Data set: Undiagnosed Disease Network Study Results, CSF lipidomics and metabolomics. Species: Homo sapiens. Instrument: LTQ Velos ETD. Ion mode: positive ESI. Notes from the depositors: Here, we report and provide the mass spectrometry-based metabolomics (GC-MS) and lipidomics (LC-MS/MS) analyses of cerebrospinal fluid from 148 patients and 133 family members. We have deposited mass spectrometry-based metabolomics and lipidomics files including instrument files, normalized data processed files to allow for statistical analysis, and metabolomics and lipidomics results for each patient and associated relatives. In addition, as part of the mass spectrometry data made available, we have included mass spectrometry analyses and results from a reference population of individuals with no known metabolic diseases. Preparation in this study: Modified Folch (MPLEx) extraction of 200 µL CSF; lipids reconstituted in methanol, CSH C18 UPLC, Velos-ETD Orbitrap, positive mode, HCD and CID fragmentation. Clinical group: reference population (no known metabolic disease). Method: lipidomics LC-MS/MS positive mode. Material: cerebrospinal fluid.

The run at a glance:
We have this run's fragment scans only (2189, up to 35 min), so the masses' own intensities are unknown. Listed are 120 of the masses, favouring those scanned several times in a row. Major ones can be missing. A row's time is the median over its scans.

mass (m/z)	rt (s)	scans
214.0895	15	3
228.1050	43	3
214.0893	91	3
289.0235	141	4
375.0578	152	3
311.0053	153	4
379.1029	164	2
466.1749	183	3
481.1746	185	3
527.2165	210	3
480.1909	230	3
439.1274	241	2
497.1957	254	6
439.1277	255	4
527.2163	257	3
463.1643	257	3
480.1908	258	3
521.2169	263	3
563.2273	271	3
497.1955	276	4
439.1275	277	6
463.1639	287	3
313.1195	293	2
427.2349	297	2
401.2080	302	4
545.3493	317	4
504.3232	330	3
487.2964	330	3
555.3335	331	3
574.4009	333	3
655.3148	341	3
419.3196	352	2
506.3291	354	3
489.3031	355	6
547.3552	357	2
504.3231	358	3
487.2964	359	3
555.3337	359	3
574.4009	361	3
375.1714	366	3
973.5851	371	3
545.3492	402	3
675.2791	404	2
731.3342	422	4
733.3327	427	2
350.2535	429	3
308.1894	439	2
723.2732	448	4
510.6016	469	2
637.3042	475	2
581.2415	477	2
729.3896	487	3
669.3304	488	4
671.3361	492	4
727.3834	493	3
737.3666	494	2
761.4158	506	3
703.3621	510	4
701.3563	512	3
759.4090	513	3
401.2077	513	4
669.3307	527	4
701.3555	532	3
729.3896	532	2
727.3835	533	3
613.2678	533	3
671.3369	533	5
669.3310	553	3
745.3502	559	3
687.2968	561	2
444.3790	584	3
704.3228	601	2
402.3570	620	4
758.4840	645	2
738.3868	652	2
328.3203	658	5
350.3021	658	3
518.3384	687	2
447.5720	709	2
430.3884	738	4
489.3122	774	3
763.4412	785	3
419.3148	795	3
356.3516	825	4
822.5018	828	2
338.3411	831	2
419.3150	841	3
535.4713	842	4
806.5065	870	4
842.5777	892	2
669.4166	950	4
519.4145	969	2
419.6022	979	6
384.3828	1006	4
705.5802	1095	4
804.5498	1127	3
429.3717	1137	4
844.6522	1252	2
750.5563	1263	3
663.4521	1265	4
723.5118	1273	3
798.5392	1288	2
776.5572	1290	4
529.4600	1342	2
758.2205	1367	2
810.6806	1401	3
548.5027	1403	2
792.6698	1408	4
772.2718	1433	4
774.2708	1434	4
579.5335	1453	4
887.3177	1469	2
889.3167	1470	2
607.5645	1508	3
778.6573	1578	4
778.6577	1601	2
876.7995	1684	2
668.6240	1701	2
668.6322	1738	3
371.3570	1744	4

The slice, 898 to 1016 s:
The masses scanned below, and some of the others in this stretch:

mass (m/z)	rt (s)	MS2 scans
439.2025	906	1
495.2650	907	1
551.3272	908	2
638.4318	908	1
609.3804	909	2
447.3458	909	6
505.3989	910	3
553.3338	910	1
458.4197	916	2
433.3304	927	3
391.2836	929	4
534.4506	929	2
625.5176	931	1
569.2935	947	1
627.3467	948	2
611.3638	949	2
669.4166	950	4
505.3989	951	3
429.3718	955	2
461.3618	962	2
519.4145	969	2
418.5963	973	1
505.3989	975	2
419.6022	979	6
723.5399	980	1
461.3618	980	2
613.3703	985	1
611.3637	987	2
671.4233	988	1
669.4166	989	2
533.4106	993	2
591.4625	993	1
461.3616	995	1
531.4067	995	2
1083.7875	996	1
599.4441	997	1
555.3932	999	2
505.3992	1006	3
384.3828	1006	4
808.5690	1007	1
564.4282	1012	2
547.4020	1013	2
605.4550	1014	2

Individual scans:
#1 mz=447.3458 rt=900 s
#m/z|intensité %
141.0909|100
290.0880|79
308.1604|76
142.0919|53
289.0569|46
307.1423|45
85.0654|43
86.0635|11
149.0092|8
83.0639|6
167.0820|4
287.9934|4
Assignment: Tentative composition C28H47O4+. Some main peaks are unassigned, so the spectrum may be mixed.

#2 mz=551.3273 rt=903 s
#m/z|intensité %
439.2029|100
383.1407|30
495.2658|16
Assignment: [M+H]+ of C34H47O4P; best candidate, uncertain: bis(2,4-ditert-butylphenyl) phenyl phosphate, CC(C)(C)c1ccc(OP(=O)(Oc2ccccc2)Oc2ccc(C(C)(C)C)cc2C(C)(C)C)c(C(C)(C)C)c1. (p = 0.55). Likely class: Organic phosphoric acids and derivatives.
Fragment ions: 383.1407: C22H24O4P+; 439.2029: C26H32O4P+; 495.2658: C30H40O4P+ (loss of C4H8)
Chance of each structure for C34H47O4P [M+H]+: bis(2,4-ditert-butylphenyl) phenyl phosphate, CC(C)(C)c1ccc(OP(=O)(Oc2ccccc2)Oc2ccc(C(C)(C)C)cc2C(C)(C)C)c(C(C)(C)C)c1, p=0.55; none of these, p=0.45

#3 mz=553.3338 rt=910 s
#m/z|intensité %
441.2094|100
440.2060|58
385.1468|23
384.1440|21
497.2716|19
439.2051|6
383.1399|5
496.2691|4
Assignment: Tentative composition C34H48O4P+. The selected precursor is its M+2 isotope peak.

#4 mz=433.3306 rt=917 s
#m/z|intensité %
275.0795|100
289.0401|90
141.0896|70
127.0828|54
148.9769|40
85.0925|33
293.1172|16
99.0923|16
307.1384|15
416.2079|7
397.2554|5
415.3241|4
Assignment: Tentative composition C27H45O4+. A better scan would help confirm this. Some main peaks are unassigned, so the spectrum may be mixed.

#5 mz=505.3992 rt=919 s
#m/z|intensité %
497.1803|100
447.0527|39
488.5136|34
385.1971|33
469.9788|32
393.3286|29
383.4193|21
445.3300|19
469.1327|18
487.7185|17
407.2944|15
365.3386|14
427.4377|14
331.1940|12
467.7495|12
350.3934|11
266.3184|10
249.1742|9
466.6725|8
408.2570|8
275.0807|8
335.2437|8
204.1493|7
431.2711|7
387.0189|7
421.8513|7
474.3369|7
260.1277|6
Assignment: Tentative composition C30H53N2O4+. A better scan would help confirm this. Some main peaks are unassigned, so the spectrum may be mixed.

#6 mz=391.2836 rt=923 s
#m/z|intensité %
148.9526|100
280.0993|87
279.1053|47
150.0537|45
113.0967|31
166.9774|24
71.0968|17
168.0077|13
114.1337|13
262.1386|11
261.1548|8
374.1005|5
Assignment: Tentative composition C24H39O4+. Some main peaks are unassigned, so the spectrum may be mixed.

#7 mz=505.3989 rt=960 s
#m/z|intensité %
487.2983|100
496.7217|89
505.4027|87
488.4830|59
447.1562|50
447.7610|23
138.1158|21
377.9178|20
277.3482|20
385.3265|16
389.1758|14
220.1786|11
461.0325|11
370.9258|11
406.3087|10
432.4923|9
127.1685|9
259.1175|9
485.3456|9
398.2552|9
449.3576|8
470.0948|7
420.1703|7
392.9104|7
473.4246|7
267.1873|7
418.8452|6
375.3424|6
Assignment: Tentative composition C30H53N2O4+. A better scan would help confirm this. Some main peaks are unassigned, so the spectrum may be mixed.

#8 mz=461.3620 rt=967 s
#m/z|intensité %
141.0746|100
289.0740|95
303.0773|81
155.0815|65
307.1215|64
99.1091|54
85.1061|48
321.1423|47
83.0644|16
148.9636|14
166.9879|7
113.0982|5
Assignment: The ion is C29H49O4+. A better scan would help confirm this. Some main peaks are unassigned, so the spectrum may be mixed.

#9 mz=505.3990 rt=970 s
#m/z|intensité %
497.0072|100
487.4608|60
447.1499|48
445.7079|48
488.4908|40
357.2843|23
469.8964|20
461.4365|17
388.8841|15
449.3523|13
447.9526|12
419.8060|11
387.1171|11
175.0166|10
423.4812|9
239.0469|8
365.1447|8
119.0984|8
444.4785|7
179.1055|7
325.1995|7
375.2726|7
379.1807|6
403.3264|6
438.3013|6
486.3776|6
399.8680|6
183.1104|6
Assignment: Tentative composition C30H53N2O4+. A better scan would help confirm this. Some main peaks are unassigned, so the spectrum may be mixed.

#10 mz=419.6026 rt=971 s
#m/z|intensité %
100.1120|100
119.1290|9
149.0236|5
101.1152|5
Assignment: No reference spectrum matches. Formula: undetermined. Fragments with one fitting formula: 119.1290 C4H15N4+, 100.1120 C6H14N+.

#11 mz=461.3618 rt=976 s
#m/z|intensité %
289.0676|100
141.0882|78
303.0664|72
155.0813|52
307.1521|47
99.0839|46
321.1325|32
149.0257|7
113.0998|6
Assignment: The ion is C29H49O4+. A better scan would help confirm this. Some main peaks are unassigned, so the spectrum may be mixed.

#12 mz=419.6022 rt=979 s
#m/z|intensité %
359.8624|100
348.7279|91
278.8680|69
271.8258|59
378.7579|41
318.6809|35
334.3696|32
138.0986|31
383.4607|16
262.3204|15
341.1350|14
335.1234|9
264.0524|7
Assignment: Likely inorganic or metal-containing ion. (p = 0.65)

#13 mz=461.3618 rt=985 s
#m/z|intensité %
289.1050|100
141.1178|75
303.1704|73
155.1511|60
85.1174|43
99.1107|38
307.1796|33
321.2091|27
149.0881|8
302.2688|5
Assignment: Tentative composition C29H49O4+. A better scan would help confirm this. Some main peaks are unassigned, so the spectrum may be mixed.

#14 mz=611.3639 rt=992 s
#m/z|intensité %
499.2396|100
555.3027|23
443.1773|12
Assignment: Tentative composition C40H52O3P+. (p = 0.66). Likely class: Benzene and substituted derivatives.
Fragment ions: 443.1773: C28H28O3P+; 499.2396: C32H36O3P+; 555.3027: C36H44O3P+ (loss of C4H8)
Chance of each structure for C40H51O3P [M+H]+: CC(C)(C)c1ccc(OP(Oc2ccc(-c3ccccc3)cc2)Oc2ccc(C(C)(C)C)cc2C(C)(C)C)c(C(C)(C)C)c1 (in silico), p=0.10; none of these, p=0.90

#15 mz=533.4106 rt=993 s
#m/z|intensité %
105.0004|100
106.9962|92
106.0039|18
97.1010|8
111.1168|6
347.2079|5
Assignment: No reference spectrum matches. Formula: undetermined. Fragments with one fitting formula: 111.1168 C8H15+, 97.1010 C7H13+.

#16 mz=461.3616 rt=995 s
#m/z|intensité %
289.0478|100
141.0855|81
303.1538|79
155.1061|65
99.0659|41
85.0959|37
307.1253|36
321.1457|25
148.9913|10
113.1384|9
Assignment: Tentative composition C29H49O4+. A better scan would help confirm this. Some main peaks are unassigned, so the spectrum may be mixed.

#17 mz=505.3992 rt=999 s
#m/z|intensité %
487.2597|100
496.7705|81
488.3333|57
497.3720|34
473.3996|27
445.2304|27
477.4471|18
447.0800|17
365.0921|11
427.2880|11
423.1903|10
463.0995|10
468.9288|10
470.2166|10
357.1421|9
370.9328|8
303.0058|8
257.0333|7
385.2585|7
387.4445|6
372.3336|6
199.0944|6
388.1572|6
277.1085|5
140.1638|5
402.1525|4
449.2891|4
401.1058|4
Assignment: Tentative composition C30H53N2O4+. A better scan would help confirm this. Some main peaks are unassigned, so the spectrum may be mixed.

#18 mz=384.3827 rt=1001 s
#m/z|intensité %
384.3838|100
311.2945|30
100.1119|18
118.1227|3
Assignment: Tentatively Diethylaminoethyl stearate, CCCCCCCCCCCCCCCCCC(=O)OCCN(CC)CC or a related isomer (C24H49NO2, [M+H]+). (p = 0.53). Likely class: Fatty Acyls.
Fragment ions: 100.1119: C6H14N+; 118.1227: C6H16NO+; 311.2945: C20H39O2+ (loss of C4H11N); 384.3838: C24H50NO2+ precursor

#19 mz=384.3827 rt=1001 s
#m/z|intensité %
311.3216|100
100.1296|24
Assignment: The ion is C24H50NO2+. A better scan would help confirm this.

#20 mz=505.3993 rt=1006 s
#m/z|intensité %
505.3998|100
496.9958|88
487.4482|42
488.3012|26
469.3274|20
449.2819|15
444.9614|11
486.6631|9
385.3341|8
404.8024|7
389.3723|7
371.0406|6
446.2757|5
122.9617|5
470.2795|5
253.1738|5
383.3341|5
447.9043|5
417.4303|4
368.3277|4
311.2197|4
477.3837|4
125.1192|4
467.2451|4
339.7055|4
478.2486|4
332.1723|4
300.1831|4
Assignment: Tentative composition C30H53N2O4+. A better scan would help confirm this. Some main peaks are unassigned, so the spectrum may be mixed.

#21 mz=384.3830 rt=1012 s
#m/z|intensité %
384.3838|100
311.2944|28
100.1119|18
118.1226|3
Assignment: Tentatively Diethylaminoethyl stearate, CCCCCCCCCCCCCCCCCC(=O)OCCN(CC)CC or a related isomer (C24H49NO2, [M+H]+). (p = 0.53). Likely class: Fatty Acyls.
Fragment ions: 100.1119: C6H14N+; 118.1226: C6H16NO+; 311.2944: C20H39O2+ (loss of C4H11N); 384.3838: C24H50NO2+ precursor

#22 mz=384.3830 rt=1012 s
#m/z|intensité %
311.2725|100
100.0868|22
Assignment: The ion is C24H50NO2+.

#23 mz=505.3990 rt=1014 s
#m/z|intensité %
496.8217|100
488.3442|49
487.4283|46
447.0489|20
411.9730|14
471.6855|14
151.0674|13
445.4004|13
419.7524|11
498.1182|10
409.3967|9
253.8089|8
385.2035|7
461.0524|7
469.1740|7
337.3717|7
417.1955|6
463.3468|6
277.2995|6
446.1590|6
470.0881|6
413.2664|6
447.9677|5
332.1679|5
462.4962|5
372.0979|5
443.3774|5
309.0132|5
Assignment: Tentative composition C30H53N2O4+. A better scan would help confirm this. Some main peaks are unassigned, so the spectrum may be mixed.

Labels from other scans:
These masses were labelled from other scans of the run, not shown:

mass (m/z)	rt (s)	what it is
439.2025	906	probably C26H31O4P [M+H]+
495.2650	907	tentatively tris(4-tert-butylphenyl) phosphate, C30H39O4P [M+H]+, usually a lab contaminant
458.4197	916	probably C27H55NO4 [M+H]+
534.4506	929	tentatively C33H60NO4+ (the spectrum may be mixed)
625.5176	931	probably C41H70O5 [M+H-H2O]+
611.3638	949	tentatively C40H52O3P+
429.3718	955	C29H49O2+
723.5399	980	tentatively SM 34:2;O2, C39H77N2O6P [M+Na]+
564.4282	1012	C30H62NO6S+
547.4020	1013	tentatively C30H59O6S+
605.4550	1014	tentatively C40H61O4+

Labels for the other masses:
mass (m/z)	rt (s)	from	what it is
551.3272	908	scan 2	tentatively bis(2,4-ditert-butylphenyl) phenyl phosphate, C34H47O4P [M+H]+, usually a lab contaminant
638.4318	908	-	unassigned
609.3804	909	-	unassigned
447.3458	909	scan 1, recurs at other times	tentatively C28H47O4+ (the spectrum may be mixed) (perhaps background, or a peak's tail)
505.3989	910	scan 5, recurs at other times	tentatively C30H53N2O4+ (the spectrum may be mixed) (perhaps background, or a peak's tail)
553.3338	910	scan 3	perhaps an isotope peak of C34H48O4P+
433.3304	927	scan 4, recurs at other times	tentatively C27H45O4+ (the spectrum may be mixed) (perhaps background, or a peak's tail)
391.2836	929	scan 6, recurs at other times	tentatively C24H39O4+ (the spectrum may be mixed) (perhaps background, or a peak's tail)
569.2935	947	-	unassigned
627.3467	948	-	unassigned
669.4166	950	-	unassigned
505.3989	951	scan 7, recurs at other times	tentatively C30H53N2O4+ (the spectrum may be mixed) (perhaps background, or a peak's tail)
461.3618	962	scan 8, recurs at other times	probably C29H49O4+ (the spectrum may be mixed) (perhaps background, or a peak's tail)
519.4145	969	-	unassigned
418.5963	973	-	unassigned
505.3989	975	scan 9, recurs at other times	tentatively C30H53N2O4+ (the spectrum may be mixed) (perhaps background, or a peak's tail)
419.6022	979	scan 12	probably an inorganic or metal-containing ion
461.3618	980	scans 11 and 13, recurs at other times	probably C29H49O4+ (the spectrum may be mixed) (perhaps background, or a peak's tail)
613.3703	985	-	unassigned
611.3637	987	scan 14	tentatively C40H52O3P+
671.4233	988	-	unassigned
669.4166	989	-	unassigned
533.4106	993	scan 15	unassigned
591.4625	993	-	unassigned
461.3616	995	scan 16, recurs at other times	tentatively C29H49O4+ (the spectrum may be mixed) (perhaps background, or a peak's tail)
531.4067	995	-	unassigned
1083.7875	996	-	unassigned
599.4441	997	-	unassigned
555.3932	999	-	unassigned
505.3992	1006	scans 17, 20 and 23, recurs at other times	tentatively C30H53N2O4+ (the spectrum may be mixed) (perhaps background, or a peak's tail)
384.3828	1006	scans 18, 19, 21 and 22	tentatively Diethylaminoethyl stearate or an isomer, C24H49NO2 [M+H]+, usually a lab contaminant
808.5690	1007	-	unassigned